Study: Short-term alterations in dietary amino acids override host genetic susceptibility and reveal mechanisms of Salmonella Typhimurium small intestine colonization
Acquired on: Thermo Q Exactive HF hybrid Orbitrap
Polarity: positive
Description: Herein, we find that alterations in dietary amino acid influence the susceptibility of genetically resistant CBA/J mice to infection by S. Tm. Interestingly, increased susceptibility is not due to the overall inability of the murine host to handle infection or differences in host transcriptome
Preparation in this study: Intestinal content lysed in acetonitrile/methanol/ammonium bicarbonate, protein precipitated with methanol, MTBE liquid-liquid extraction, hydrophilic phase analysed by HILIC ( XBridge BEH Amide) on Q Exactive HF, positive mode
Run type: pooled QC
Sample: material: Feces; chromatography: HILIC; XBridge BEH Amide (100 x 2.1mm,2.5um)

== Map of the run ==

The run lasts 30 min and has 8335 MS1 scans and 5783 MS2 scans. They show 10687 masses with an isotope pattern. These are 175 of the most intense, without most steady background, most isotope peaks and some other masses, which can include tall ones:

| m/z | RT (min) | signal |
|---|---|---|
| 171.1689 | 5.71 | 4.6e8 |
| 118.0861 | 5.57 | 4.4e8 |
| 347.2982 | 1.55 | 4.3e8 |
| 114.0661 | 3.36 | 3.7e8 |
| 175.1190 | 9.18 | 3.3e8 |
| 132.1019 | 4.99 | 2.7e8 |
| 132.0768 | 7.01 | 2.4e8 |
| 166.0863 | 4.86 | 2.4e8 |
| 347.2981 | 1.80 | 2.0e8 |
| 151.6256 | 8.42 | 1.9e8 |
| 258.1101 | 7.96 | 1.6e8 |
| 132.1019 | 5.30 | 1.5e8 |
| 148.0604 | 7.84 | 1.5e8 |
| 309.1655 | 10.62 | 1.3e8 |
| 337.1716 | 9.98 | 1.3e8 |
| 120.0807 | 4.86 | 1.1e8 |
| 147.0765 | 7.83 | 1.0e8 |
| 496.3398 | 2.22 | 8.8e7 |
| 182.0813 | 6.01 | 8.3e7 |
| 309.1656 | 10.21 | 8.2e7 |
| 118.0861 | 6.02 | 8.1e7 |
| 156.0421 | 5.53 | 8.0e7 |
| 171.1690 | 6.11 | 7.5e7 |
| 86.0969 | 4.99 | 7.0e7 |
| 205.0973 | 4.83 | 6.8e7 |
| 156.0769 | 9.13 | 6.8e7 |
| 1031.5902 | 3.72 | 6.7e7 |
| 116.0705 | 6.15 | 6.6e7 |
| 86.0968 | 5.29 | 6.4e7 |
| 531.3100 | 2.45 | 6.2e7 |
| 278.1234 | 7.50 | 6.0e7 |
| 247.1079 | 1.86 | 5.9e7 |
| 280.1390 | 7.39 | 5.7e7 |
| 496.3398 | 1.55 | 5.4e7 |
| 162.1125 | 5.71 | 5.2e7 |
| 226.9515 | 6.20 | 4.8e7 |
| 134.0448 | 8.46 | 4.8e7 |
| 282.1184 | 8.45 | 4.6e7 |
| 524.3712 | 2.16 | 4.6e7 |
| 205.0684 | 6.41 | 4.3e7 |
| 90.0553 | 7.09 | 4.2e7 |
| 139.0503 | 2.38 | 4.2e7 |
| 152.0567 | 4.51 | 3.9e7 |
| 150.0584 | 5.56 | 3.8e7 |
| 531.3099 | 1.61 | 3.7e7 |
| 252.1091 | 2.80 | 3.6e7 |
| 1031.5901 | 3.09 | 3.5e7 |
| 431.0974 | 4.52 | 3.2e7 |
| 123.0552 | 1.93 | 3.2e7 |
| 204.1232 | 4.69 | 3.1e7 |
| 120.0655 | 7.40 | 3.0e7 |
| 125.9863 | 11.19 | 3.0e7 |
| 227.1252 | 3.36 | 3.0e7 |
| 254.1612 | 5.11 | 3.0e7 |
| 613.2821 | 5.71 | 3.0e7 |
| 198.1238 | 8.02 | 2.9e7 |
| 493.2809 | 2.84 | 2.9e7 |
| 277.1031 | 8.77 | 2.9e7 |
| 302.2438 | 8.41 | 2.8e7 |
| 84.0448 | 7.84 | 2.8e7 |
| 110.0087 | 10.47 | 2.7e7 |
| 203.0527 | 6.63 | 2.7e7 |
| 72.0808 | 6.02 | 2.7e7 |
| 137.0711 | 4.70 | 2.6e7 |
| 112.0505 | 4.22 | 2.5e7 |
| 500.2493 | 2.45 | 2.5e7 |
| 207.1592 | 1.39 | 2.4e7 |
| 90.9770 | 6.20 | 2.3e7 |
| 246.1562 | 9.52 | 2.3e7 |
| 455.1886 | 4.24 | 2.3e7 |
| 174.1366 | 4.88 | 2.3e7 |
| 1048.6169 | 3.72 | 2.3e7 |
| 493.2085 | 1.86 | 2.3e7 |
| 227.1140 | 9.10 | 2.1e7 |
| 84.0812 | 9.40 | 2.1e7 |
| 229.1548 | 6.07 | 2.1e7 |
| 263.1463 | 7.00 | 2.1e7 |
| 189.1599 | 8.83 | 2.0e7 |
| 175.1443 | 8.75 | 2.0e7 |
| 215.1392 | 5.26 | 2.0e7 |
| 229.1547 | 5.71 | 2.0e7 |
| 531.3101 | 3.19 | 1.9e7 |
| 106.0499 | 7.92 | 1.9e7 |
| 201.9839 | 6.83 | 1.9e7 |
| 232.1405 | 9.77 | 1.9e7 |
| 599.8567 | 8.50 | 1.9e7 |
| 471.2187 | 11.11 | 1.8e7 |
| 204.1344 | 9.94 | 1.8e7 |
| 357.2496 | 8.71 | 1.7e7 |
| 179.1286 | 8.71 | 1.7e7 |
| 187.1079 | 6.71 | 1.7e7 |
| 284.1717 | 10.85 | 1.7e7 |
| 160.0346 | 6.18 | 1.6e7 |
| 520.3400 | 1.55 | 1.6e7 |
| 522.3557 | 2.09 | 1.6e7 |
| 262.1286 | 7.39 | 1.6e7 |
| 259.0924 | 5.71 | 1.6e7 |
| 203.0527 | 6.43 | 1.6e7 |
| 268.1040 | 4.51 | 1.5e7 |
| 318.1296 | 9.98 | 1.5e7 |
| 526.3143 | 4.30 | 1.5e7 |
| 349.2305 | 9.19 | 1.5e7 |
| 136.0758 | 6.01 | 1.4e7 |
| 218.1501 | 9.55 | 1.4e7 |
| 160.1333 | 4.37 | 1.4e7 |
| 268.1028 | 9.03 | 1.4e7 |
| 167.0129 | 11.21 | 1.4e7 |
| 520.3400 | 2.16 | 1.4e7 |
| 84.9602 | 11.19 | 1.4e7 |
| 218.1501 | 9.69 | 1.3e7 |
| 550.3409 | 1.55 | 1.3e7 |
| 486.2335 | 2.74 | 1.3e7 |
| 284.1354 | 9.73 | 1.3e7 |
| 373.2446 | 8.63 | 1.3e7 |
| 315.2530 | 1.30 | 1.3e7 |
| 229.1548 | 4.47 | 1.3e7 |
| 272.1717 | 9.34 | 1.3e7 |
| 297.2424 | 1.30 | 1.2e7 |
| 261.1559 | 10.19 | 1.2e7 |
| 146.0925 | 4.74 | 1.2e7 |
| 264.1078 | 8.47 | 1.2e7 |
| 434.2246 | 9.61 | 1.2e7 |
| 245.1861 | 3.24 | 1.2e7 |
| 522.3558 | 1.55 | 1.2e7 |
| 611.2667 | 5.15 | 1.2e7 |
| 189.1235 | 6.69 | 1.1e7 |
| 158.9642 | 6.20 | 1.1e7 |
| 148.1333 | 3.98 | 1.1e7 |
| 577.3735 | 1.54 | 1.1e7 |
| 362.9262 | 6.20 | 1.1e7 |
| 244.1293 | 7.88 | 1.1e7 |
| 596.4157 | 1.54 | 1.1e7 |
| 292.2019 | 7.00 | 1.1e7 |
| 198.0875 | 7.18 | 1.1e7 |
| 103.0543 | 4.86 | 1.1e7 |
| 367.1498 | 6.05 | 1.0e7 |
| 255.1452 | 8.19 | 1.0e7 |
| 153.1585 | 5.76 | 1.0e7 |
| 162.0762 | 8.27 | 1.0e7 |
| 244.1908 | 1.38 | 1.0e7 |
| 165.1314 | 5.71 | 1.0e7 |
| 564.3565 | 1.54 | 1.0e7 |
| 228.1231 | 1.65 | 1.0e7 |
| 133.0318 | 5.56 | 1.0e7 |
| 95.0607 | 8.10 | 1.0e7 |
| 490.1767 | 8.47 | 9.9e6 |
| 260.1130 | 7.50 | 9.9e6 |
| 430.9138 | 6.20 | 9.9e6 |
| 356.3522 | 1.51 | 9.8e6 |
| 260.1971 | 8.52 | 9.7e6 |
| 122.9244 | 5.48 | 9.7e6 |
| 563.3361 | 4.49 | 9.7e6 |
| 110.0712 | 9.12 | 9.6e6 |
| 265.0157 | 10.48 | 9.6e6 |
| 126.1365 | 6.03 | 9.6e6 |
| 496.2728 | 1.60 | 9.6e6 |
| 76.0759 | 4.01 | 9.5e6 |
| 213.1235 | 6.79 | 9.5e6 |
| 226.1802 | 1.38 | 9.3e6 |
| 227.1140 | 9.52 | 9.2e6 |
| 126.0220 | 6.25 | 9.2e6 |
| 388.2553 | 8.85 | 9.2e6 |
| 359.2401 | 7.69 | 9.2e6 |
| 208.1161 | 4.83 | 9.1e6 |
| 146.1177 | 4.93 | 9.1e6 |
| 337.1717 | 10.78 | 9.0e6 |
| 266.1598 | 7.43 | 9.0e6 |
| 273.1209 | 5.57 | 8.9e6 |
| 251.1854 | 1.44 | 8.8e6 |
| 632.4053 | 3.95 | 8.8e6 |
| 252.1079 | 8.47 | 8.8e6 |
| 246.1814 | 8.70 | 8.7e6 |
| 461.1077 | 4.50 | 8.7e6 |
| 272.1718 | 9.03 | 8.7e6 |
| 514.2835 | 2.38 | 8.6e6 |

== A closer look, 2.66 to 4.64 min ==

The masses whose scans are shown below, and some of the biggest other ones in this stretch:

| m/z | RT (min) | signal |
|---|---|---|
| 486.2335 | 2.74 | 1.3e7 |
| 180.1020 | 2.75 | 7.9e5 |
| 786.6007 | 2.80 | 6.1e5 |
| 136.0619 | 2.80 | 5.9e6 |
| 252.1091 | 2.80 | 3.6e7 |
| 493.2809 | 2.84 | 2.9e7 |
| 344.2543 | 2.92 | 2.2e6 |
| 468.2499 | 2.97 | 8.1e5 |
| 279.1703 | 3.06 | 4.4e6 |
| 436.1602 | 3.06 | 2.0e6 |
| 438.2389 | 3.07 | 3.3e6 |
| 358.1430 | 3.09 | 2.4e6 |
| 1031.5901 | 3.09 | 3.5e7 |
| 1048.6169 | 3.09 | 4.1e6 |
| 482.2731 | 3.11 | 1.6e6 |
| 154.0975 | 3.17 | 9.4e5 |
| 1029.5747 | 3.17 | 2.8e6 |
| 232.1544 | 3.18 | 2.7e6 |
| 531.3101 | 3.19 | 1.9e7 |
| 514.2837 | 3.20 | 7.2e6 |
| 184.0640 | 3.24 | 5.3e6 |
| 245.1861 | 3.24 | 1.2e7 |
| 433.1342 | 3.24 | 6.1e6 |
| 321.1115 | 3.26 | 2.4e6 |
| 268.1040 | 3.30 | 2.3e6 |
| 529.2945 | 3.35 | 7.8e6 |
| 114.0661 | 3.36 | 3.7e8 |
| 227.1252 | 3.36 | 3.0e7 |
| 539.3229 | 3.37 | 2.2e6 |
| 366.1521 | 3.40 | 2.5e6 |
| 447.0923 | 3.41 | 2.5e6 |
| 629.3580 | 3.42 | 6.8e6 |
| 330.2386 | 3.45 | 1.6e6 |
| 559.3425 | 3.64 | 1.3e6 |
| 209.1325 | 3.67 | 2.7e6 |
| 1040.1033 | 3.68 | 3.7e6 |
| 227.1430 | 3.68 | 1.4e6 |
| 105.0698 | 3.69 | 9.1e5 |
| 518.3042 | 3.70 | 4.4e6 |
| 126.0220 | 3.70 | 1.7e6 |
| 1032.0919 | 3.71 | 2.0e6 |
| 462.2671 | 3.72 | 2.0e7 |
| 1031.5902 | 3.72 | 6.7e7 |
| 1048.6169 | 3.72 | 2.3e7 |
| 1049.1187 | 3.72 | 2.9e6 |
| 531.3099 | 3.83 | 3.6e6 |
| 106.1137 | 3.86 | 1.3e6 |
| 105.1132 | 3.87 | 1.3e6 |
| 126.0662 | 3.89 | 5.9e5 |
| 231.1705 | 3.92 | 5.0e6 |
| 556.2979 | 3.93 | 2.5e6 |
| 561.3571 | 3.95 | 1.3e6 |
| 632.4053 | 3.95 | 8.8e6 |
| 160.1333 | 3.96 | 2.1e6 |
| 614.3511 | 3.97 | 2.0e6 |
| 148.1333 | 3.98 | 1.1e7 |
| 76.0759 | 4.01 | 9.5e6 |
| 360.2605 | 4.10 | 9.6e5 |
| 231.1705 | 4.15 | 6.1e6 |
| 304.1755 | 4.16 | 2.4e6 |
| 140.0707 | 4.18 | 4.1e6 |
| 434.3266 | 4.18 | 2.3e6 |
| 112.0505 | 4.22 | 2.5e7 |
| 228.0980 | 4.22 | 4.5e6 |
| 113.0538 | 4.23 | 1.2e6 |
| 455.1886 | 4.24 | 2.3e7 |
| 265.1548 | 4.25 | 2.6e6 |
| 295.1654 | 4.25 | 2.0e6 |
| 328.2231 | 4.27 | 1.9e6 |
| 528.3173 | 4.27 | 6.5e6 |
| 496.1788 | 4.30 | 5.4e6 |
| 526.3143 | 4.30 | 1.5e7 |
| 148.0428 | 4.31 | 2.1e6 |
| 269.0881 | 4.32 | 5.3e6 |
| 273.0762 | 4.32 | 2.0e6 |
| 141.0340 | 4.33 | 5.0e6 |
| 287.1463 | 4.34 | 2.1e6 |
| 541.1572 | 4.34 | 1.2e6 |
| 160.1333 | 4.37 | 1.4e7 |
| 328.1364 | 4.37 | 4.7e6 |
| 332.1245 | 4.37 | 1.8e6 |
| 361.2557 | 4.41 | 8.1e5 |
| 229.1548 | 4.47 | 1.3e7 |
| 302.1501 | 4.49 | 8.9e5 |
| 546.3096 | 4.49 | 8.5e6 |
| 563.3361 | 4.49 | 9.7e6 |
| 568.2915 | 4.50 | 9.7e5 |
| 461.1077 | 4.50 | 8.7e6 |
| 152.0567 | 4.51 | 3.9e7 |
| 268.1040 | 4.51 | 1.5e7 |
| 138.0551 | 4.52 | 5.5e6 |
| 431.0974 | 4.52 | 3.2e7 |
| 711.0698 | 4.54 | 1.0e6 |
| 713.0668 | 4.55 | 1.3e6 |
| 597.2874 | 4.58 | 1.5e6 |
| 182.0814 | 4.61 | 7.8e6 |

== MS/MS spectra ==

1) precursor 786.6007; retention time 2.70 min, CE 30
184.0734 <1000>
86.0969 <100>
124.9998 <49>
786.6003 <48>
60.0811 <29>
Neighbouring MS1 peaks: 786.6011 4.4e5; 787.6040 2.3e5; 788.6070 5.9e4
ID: Composition C44H85NO8P+; not identified further. Likely class: Glycerophospholipids.
Annotated peaks:
- 86.0969 C5H12N+
- 124.9998 C2H6O4P+
- 184.0734 C5H15NO4P+
- 786.6003 C44H85NO8P+ precursor

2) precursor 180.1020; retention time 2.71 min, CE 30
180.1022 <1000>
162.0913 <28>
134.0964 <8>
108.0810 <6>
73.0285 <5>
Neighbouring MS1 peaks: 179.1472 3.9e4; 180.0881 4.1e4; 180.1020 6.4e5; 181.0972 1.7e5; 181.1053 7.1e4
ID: Ion C10H14NO2+, likely [M+H]+ of C10H13NO2; structure open.
Annotated peaks:
- 73.0285 C3H5O2+
- 108.0810 C7H10N+ (loss of C3H4O2)
- 134.0964 C9H12N+ (loss of CH2O2)
- 162.0913 C10H12NO+ (loss of H2O)
- 180.1022 C10H14NO2+ precursor

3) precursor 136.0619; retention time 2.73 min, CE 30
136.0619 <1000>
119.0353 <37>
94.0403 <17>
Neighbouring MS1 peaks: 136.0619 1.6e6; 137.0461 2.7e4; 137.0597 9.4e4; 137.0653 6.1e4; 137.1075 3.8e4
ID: Composition C5H6N5+; not identified further.
Annotated peaks:
- 94.0403 C4H4N3+ (loss of CH2N2)
- 119.0353 C5H3N4+ (loss of NH3)
- 136.0619 C5H6N5+ precursor

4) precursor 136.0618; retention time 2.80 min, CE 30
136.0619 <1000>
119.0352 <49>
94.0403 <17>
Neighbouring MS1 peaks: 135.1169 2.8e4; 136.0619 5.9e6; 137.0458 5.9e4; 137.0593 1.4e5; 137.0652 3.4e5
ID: Composition C5H6N5+; not identified further.
Annotated peaks:
- 94.0403 C4H4N3+ (loss of CH2N2)
- 119.0352 C5H3N4+ (loss of NH3)
- 136.0619 C5H6N5+ precursor

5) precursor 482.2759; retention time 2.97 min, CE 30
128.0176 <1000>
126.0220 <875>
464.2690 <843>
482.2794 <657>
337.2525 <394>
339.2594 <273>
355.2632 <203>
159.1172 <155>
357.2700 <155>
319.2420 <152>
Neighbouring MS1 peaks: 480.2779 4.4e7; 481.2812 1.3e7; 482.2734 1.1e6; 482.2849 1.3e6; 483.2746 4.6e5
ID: Small ions: 159.1172 C12H15+. Formula: undetermined. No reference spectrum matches. The spectrum may be mixed.

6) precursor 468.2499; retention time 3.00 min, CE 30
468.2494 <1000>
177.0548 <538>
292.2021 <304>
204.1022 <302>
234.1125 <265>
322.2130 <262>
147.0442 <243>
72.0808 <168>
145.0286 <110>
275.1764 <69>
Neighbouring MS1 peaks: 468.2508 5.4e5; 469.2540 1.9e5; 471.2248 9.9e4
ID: Ion C26H34N3O5+, likely [M+H]+ of C26H33N3O5; structure open.
Annotated peaks:
- 72.0808 C4H10N+
- 145.0286 C9H5O2+
- 147.0442 C9H7O2+
- 177.0548 C10H9O3+
- 204.1022 C12H14NO2+
- 234.1125 C13H16NO3+
- 275.1764 C16H23N2O2+
- 292.2021 C16H26N3O2+
- 322.2130 C17H28N3O3+
- 468.2494 C26H34N3O5+ precursor
Ranked candidates for C26H33N3O5 [M+H]+:
- COc1cc(C=CC(=O)NCCCN(CCCCN)C(=O)C=Cc2ccc(O)cc2)ccc1O 0.22
- COc1cc(C=CC(=O)N(CCCCN)CCCNC(=O)C=Cc2ccc(O)cc2)ccc1O 0.21
- COc1cc(C=CC(=O)N(CCCN)CCCCNC(=O)C=Cc2ccc(O)cc2)ccc1O 0.05
- COc1cc(C=CC(=O)NCCCCNCCCNC(=O)C=Cc2ccc(O)cc2)ccc1O 0.03
- none of these 0.49

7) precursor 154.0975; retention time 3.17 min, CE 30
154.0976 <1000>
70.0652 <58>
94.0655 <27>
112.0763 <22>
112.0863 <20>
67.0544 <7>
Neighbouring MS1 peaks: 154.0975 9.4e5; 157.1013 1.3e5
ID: Ion C7H12N3O+, likely [M+H]+ of C7H11N3O; structure open.
Annotated peaks:
- 67.0544 C5H7+ (loss of C2H5N3O)
- 70.0652 C4H8N+ (loss of C3H4N2O)
- 94.0655 C6H8N+ (loss of CH4N2O)
- 112.0763 C6H10NO+ (loss of CH2N2)
- 112.0863 C5H10N3+ (loss of C2H2O)
- 154.0976 C7H12N3O+ precursor
Ranked candidates for C7H11N3O [M+H]+:
- N=C1NC(=O)CC2CCCN12 0.42
- none of these 0.58

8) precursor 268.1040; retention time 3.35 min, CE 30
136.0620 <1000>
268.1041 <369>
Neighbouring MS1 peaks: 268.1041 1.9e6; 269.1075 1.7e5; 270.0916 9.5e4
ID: Likely Adenosine, Nc1ncnc2c1ncn2C1OC(CO)C(O)C1O (C10H13N5O4, [M+H]+).
Annotated peaks:
- 136.0620 C5H6N5+ protonated adenine
- 268.1041 C10H14N5O4+ precursor
Ranked candidates for C10H13N5O4 [M+H]+:
- Adenosine, Nc1ncnc2c1ncn2C1OC(CO)C(O)C1O 0.78
- none of these 0.22

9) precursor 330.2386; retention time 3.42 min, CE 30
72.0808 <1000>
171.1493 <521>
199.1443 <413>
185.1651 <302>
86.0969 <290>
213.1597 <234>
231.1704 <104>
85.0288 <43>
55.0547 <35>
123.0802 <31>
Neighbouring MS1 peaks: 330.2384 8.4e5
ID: Tentatively Val-Val-Ile, CCC(C)C(NC(=O)C(NC(=O)C(N)C(C)C)C(C)C)C(=O)O or a related isomer (C16H31N3O4, [M+H]+). Likely class: Polypeptides.
Annotated peaks:
- 72.0808 C4H10N+
- 85.0288 C4H5O2+
- 86.0969 C5H12N+
- 171.1493 C9H19N2O+
- 185.1651 C10H21N2O+
- 199.1443 C10H19N2O2+
- 213.1597 C11H21N2O2+
- 231.1704 C11H23N2O3+ (loss of C5H9NO)
Ranked candidates for C16H31N3O4 [M+H]+:
- Val-Val-Ile, CCC(C)C(NC(=O)C(NC(=O)C(N)C(C)C)C(C)C)C(=O)O 0.21
- Val-Ile-Val, CCC(C)C(NC(=O)C(N)C(C)C)C(=O)NC(C(=O)O)C(C)C 0.13
- none of these 0.66

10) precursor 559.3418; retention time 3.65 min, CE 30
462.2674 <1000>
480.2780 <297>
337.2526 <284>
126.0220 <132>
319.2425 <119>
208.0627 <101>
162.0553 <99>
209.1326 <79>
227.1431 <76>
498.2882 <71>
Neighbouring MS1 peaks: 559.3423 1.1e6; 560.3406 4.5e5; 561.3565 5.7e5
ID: Ranked ion formulas (unconfirmed): C28H51N2O7S+, score 0.12. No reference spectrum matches.

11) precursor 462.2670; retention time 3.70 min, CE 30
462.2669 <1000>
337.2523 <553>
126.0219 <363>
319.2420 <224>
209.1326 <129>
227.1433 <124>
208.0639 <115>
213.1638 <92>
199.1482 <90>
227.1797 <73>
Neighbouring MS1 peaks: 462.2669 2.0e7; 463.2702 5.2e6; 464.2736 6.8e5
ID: Best ion formula, uncertain: C26H40NO4S+. May be an in-source fragment.
Annotated peaks:
- 126.0219 C2H8NO3S+
- 199.1482 C15H19+
- 208.0639 C7H14NO4S+
- 209.1326 C16H17+
- 213.1638 C16H21+
- 227.1433 C16H19O+
- 227.1797 C17H23+
- 319.2420 C24H31+
- 337.2523 C24H33O+
- 462.2669 C26H40NO4S+ precursor

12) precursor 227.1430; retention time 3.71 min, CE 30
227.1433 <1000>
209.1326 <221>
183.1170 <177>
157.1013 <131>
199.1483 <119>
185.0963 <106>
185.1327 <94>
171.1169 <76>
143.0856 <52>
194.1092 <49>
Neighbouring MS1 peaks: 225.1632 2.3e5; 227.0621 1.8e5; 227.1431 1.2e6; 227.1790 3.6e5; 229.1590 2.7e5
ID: Comes out with scan 11, which has this ion among its fragments, so it may be a piece formed before the scan. Going by this scan only: Losses from the precursor: H2O to 209.1326, CO to 199.1483, C2H2O to 185.1327, C3H6 to 185.0963. Small ions: 171.1169 C13H15+, 157.1013 C12H13+, 143.0856 C11H11+. Formula: undetermined. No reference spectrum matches.

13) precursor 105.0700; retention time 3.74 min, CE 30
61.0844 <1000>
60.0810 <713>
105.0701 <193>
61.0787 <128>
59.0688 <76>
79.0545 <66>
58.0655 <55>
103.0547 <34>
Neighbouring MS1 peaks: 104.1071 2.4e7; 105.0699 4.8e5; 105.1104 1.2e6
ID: Best ion formula, uncertain: C8H9+. The spectrum may be mixed.

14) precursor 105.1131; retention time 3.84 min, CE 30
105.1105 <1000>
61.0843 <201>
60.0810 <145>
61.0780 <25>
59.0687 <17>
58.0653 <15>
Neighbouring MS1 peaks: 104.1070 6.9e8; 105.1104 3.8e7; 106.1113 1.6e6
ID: Small ions: 60.0810 C3H10N+, 58.0653 C3H8N+. Formula: undetermined. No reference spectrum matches.

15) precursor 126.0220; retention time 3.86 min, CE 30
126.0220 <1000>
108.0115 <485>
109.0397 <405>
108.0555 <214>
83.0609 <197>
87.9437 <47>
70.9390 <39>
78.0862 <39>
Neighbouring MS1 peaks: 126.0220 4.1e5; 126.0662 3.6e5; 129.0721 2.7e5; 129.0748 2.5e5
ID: Comes out with scan 11, whose fragments include this mass, so it may be a piece broken off in the ion source. Going by this scan only: Composition C2H8NO3S+; not identified further. May be an in-source fragment.

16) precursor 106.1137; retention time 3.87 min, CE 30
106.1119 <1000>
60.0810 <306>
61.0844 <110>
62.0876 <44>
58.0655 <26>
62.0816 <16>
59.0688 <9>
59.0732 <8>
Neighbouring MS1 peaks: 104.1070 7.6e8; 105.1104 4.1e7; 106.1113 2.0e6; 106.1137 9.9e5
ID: Likely Choline, C[N+](C)(C)CCO (C5H14NO, [M]+). Likely class: Organonitrogen compounds. What was isolated is the M+2 isotope of that ion.

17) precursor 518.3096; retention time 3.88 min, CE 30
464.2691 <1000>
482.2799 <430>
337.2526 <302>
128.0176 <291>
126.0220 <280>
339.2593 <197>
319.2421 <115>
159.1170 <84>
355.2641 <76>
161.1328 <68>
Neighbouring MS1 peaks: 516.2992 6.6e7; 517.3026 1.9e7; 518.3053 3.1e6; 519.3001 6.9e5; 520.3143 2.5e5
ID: Small ions: 161.1328 C12H17+, 159.1170 C12H15+. Formula: undetermined. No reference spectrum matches.

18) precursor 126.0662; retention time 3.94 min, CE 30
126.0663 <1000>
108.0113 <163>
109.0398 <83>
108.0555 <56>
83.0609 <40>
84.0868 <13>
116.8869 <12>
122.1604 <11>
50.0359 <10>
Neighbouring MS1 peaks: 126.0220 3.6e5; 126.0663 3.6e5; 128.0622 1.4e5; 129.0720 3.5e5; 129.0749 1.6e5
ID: Composition C5H8N3O+; not identified further. Likely class: Diazines.
Annotated peaks:
- 83.0609 C4H7N2+ (loss of HNCO)
- 108.0555 C5H6N3+ (loss of H2O)
- 109.0398 C5H5N2O+ (loss of NH3)
- 126.0663 C5H8N3O+ precursor

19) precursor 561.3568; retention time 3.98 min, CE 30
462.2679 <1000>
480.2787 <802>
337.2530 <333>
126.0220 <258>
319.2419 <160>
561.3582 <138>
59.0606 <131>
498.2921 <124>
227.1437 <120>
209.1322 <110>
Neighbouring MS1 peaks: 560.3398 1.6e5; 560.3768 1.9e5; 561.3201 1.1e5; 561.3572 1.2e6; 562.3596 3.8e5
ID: Ion C28H53N2O7S+, likely [M+NH4]+ of C28H49NO7S; structure open. Likely class: Steroids and steroid derivatives.
Annotated peaks:
- 59.0606 C2H7N2+
- 126.0220 C2H8NO3S+
- 227.1437 C16H19O+
- 319.2419 C16H35N2O2S+
- 337.2530 C16H37N2O3S+
- 462.2679 C26H40NO4S+
- 480.2787 C26H42NO5S+
- 561.3582 C28H53N2O7S+ precursor
Ranked candidates for C28H49NO7S [M+NH4]+:
- CCOC1CCC2(C)C(C1)CC(O)C1C2CC(O)C2(C)C(C(C)CCC(=O)NCCS(=O)(=O)O)CCC12 (in silico) 0.07
- CCOC1CC2CC(O)CCC2(C)C2CC(O)C3(C)C(C(C)CCC(=O)NCCS(=O)(=O)O)CCC3C12 (in silico) 0.06
- none of these 0.87

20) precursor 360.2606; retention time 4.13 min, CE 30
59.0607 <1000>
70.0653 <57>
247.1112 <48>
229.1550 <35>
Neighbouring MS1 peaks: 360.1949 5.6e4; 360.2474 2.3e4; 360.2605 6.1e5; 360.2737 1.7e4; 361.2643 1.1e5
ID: Ranked ion formulas (unconfirmed): C16H34N5O4+, score 0.85. If right, neutral C16H33N5O4, [M+H]+. Assuming C16H34N5O4+: assigned product ions: 70.0653 C4H8N+, 59.0607 C2H7N2+. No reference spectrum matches.

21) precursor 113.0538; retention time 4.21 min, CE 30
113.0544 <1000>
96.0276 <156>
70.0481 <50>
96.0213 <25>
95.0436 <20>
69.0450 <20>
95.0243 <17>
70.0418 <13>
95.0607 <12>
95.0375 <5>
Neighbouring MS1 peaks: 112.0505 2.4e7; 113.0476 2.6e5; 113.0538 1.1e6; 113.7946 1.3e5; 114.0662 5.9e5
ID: Composition C4H6N3O+; not identified further. What was isolated is the M+1 isotope of that ion.

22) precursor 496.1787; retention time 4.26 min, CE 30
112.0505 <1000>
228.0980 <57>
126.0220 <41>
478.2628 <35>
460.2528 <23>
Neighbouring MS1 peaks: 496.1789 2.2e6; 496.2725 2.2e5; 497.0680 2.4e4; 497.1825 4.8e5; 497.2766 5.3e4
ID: Small ions: 112.0505 C4H6N3O+. Ranked ion formulas (unconfirmed): C19H34N3O8S2+, score 0.24. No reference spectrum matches.

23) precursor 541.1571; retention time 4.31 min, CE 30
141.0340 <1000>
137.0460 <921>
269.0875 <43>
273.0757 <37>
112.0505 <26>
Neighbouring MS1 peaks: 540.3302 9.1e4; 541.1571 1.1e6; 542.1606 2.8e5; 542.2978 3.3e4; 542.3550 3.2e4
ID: Small ions: 137.0460 C5H5N4O+. Ranked ion formulas (unconfirmed): C17H31N6O10P2+, score 0.15. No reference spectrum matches.

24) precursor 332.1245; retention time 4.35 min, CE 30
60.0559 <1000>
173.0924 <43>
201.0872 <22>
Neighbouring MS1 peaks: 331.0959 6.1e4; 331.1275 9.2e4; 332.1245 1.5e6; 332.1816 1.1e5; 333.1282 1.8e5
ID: Ranked ion formulas (unconfirmed): C16H18N3O5+, score 0.62. If right, neutral C16H17N3O5, [M+H]+. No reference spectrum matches.

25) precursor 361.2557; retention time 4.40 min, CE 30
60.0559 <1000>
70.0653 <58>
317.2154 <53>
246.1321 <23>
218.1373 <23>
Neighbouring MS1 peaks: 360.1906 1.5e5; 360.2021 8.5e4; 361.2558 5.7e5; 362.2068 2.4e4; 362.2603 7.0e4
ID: Small ions: 70.0653 C4H8N+. Formula: undetermined. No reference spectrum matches.

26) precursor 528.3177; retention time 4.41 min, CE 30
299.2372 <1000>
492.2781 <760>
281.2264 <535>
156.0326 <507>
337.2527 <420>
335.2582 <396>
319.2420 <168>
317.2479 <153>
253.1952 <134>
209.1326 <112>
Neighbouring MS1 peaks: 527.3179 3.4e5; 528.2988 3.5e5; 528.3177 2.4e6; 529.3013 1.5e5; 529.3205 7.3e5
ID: Formula: undetermined. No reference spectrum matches.

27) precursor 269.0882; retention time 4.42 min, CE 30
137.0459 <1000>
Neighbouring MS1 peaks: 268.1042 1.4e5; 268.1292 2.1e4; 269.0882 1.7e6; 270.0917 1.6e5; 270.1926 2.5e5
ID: Likely Inosine, O=c1nc[nH]c2c1ncn2C1OC(CO)C(O)C1O (C10H12N4O5, [M+H]+). A better scan would help confirm this.
Annotated peaks:
- 137.0459 C5H5N4O+ from *n1cnc2c(=O)nc[nH]c21
Ranked candidates for C10H12N4O5 [M+H]+:
- Inosine, O=c1nc[nH]c2c1ncn2C1OC(CO)C(O)C1O 0.75
- Allopurinol riboside, OCC1OC(n2ncc3c(O)ncnc32)C(O)C1O 0.03
- none of these 0.22

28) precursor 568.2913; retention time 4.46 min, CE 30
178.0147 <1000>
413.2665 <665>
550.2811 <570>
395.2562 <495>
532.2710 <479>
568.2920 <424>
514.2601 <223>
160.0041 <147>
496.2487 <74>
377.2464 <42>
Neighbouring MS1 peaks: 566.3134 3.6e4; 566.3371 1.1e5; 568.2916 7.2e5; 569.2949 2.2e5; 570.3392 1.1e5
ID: Tentatively CC(CCC(=O)NC(CO)CS(=O)(=O)O)C1CCC2C3C(O)CC4CC(O)CCC4(C)C3CC(O)C12C (C27H47NO8S, [M+Na]+). Likely class: Steroids and steroid derivatives.
Annotated peaks:
- 178.0147 C3H9NNaO4S+
- 413.2665 C24H38NaO4+
- 550.2811 C27H45NNaO7S+ (loss of H2O)
- 568.2920 C27H47NNaO8S+ precursor
Ranked candidates for C27H47NO8S [M+Na]+:
- CC(CCC(=O)NC(CO)CS(=O)(=O)O)C1CCC2C3C(O)CC4CC(O)CCC4(C)C3CC(O)C12C 0.70
- none of these 0.30

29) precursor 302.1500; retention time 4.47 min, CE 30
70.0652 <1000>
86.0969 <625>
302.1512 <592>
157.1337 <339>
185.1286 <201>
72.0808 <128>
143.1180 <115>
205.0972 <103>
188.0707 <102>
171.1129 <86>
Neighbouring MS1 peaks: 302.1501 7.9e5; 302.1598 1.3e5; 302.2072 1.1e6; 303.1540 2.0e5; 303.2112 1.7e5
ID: Best ion formula, uncertain: C16H20N3O3+. The call may need more than this one scan. The spectrum may be mixed.
Annotated peaks:
- 70.0652 C4H8N+
- 72.0808 C4H10N+
- 86.0969 C5H12N+
- 143.1180 C7H15N2O+
- 171.1129 C8H15N2O2+
- 188.0707 C11H10NO2+
- 205.0972 C11H13N2O2+ (loss of C5H7NO)
- 302.1512 C16H20N3O3+ precursor
Ranked candidates for C16H19N3O3 [M+H]+:
- prolyltryptophan, O=C(O)C(Cc1c[nH]c2ccccc12)NC(=O)C1CCCN1 0.51
- none of these 0.49

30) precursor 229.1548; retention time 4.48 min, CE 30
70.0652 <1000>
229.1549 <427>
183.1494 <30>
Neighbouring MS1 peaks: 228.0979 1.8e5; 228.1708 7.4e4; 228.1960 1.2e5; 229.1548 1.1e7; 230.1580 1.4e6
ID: Tentatively Pro-ile, CCC(C)C(NC(=O)C1CCCN1)C(=O)O or a related isomer (C11H20N2O3, [M+H]+). Likely class: Carboxylic acids and derivatives.
Annotated peaks:
- 70.0652 C4H8N+
- 229.1549 C11H21N2O3+ precursor
Ranked candidates for C11H20N2O3 [M+H]+:
- Pro-ile, CCC(C)C(NC(=O)C1CCCN1)C(=O)O 0.37
- none of these 0.63

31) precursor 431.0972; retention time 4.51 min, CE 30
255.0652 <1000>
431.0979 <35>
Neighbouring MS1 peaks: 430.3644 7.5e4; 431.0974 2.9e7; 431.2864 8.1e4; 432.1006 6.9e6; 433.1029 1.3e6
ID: Ion C21H19O10+, likely [M+H]+ of C21H18O10; structure open. A better scan would help confirm this.
Annotated peaks:
- 255.0652 C15H11O4+
- 431.0979 C21H19O10+ precursor

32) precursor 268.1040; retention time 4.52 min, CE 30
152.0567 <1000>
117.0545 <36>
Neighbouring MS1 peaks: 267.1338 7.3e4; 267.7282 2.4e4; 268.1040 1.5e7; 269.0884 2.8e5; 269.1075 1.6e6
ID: Likely 2'-Deoxyguanosine, N=c1nc(O)c2ncn(C3CC(O)C(CO)O3)c2[nH]1 (C10H13N5O4, [M+H]+). Likely class: Purine nucleosides.
Annotated peaks:
- 152.0567 C5H6N5O+ from *n1cnc2c(O)nc(=N)[nH]c21
Ranked candidates for C10H13N5O4 [M+H]+:
- 2'-Deoxyguanosine, N=c1nc(O)c2ncn(C3CC(O)C(CO)O3)c2[nH]1 0.81
- Nc1nc(=O)[nH]c2c1ncn2C1CC(O)C(CO)O1 0.05
- none of these 0.14

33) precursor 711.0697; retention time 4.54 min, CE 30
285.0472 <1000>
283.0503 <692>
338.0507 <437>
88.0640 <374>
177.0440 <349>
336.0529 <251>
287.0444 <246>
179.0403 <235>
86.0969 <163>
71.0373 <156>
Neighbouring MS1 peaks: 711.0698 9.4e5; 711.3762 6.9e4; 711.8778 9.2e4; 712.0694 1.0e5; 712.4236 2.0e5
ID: Small ions: 86.0969 C5H12N+. Formula: undetermined. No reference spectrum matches.

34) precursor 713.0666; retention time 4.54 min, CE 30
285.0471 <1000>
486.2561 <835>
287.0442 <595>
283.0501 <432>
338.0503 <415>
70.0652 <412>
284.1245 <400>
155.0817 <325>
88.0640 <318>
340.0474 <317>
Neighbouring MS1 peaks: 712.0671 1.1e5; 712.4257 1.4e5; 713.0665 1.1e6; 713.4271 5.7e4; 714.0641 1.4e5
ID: Small ions: 155.0817 C7H11N2O2+, 70.0652 C4H8N+. Formula: undetermined. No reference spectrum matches.

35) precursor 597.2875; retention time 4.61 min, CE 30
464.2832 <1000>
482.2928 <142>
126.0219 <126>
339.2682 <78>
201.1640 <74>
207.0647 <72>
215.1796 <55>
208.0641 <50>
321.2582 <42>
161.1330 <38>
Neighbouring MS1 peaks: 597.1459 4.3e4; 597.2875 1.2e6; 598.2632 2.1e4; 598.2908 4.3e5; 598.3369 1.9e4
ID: Composition C26H49N2O9S2+; not identified further.

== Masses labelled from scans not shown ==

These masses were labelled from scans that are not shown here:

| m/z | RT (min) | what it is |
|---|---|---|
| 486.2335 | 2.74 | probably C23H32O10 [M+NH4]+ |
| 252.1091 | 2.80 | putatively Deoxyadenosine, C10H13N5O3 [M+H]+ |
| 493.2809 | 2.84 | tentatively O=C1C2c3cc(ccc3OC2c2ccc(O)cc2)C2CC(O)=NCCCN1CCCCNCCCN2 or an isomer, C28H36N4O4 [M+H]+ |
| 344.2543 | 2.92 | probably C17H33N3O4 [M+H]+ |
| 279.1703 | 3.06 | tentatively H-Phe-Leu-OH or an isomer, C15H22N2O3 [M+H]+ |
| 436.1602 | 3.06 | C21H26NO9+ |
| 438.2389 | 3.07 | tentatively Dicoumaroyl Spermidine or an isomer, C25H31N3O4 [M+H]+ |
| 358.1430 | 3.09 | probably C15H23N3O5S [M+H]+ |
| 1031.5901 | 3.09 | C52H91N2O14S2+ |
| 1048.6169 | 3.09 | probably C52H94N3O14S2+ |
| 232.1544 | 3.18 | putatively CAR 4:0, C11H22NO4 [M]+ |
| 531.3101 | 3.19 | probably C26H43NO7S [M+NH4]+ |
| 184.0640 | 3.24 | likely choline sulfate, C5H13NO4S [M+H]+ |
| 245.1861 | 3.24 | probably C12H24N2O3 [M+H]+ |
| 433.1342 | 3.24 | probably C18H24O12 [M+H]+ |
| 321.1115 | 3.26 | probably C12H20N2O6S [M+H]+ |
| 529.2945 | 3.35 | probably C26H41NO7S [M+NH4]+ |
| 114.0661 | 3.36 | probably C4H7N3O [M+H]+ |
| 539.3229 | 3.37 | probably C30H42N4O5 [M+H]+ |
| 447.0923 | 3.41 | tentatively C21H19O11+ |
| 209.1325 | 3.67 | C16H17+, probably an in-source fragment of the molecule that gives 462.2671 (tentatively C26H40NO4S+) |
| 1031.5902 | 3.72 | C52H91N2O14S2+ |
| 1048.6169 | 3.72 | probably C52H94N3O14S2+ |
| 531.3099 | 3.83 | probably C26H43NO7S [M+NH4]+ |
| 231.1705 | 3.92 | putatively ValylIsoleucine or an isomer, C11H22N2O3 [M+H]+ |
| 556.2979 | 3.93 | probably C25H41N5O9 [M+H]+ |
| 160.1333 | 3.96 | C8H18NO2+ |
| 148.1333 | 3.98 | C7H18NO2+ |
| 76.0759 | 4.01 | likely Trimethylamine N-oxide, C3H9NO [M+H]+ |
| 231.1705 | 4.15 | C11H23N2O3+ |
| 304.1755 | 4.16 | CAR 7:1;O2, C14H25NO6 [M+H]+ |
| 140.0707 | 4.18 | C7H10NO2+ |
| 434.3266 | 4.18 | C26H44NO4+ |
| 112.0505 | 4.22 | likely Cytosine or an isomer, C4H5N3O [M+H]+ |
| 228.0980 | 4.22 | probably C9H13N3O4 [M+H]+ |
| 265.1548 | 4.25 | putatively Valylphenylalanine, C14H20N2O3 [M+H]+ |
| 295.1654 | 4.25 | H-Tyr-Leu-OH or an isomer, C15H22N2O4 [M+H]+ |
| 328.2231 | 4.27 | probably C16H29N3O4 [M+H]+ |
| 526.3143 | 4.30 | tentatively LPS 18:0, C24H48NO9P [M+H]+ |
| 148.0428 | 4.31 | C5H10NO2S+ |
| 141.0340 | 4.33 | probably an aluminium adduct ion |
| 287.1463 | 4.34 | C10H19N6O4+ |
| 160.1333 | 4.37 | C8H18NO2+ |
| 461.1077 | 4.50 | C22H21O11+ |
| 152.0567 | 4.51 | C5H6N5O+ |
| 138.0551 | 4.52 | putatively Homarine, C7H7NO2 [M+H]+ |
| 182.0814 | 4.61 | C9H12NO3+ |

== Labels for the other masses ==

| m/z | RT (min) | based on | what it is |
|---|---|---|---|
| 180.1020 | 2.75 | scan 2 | probably C10H13NO2 [M+H]+ |
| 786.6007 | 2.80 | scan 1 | C44H85NO8P+ |
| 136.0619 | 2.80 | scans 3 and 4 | C5H6N5+ |
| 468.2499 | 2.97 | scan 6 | probably C26H33N3O5 [M+H]+ |
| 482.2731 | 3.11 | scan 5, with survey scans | probably an isotope peak of 480.2779 |
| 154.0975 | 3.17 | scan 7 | probably C7H11N3O [M+H]+ |
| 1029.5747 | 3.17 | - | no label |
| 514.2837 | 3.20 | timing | probably [M+H]+ of the molecule that gives 531.3101 (C26H43NO7S) |
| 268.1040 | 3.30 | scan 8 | likely Adenosine, C10H13N5O4 [M+H]+ |
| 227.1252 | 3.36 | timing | probably [2M+H]+ of the molecule that gives 114.0661 (C4H7N3O) |
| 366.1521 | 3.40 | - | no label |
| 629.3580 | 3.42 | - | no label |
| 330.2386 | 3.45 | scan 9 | tentatively Val-Val-Ile or an isomer, C16H31N3O4 [M+H]+ |
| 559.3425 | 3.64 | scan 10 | no label |
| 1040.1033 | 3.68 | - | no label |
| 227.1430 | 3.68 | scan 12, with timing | probably an in-source fragment of the molecule that gives 462.2671 (tentatively C26H40NO4S+) |
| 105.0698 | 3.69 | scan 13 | tentatively C8H9+ (the spectrum may be mixed) |
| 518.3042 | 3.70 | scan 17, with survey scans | probably an isotope peak of 516.2992 |
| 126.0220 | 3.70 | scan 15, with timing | C2H8NO3S+, probably an in-source fragment of the molecule that gives 462.2671 (tentatively C26H40NO4S+) |
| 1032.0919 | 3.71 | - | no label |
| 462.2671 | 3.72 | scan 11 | tentatively C26H40NO4S+ |
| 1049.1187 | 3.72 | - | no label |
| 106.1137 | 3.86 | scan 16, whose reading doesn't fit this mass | no label |
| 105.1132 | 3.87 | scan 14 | no label |
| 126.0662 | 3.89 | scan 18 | C5H8N3O+ |
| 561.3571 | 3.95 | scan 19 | probably C28H49NO7S [M+NH4]+ |
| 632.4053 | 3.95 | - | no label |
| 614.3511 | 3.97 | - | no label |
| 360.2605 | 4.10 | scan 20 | no label |
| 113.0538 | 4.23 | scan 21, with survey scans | probably an isotope peak of 112.0505 |
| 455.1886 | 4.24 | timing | probably [2M+H]+ of the molecule that gives 228.0980 (C9H13N3O4) |
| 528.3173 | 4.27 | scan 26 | no label |
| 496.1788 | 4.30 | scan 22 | no label |
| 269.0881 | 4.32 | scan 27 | likely Inosine, C10H12N4O5 [M+H]+ |
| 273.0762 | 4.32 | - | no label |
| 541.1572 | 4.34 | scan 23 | no label |
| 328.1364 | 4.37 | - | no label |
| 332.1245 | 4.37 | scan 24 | no label |
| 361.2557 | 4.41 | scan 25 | no label |
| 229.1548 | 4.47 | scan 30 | tentatively Pro-ile or an isomer, C11H20N2O3 [M+H]+ |
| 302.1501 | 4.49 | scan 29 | tentatively C16H20N3O3+ (the spectrum may be mixed) |
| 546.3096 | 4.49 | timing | probably [M+H]+ of the molecule that gives 568.2915 (C27H47NO8S) |
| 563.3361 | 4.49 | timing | probably [M+NH4]+ of the molecule that gives 568.2915 (C27H47NO8S) |
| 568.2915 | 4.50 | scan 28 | tentatively CC(CCC(=O)NC(CO)CS(=O)(=O)O)C1CCC2C3C(O)CC4CC(O)CCC4(C)C3CC(O)C12C, C27H47NO8S [M+Na]+ |
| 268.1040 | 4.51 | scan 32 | likely 2'-Deoxyguanosine, C10H13N5O4 [M+H]+ |
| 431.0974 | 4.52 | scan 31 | probably C21H18O10 [M+H]+ |
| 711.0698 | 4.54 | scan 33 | no label |
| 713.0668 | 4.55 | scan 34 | no label |
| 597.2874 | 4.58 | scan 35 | probably C26H49N2O9S2+ |

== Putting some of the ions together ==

- At 3.19 min, 2 masses probably come from one molecule, C26H43NO7S: 531.3101 [M+NH4]+ and 514.2837 [M+H]+.
- At 3.36 min, 2 masses probably come from one molecule, C4H7N3O: 114.0661 [M+H]+ and 227.1252 [2M+H]+.
- At 4.22 min, 2 masses probably come from one molecule, C9H13N3O4: 228.0980 [M+H]+ and 455.1886 [2M+H]+.
- At 4.50 min, 3 masses probably come from one molecule, tentatively CC(CCC(=O)NC(CO)CS(=O)(=O)O)C1CCC2C3C(O)CC4CC(O)CCC4(C)C3CC(O)C12C (C27H47NO8S): 568.2915 [M+Na]+, 546.3096 [M+H]+ and 563.3361 [M+NH4]+.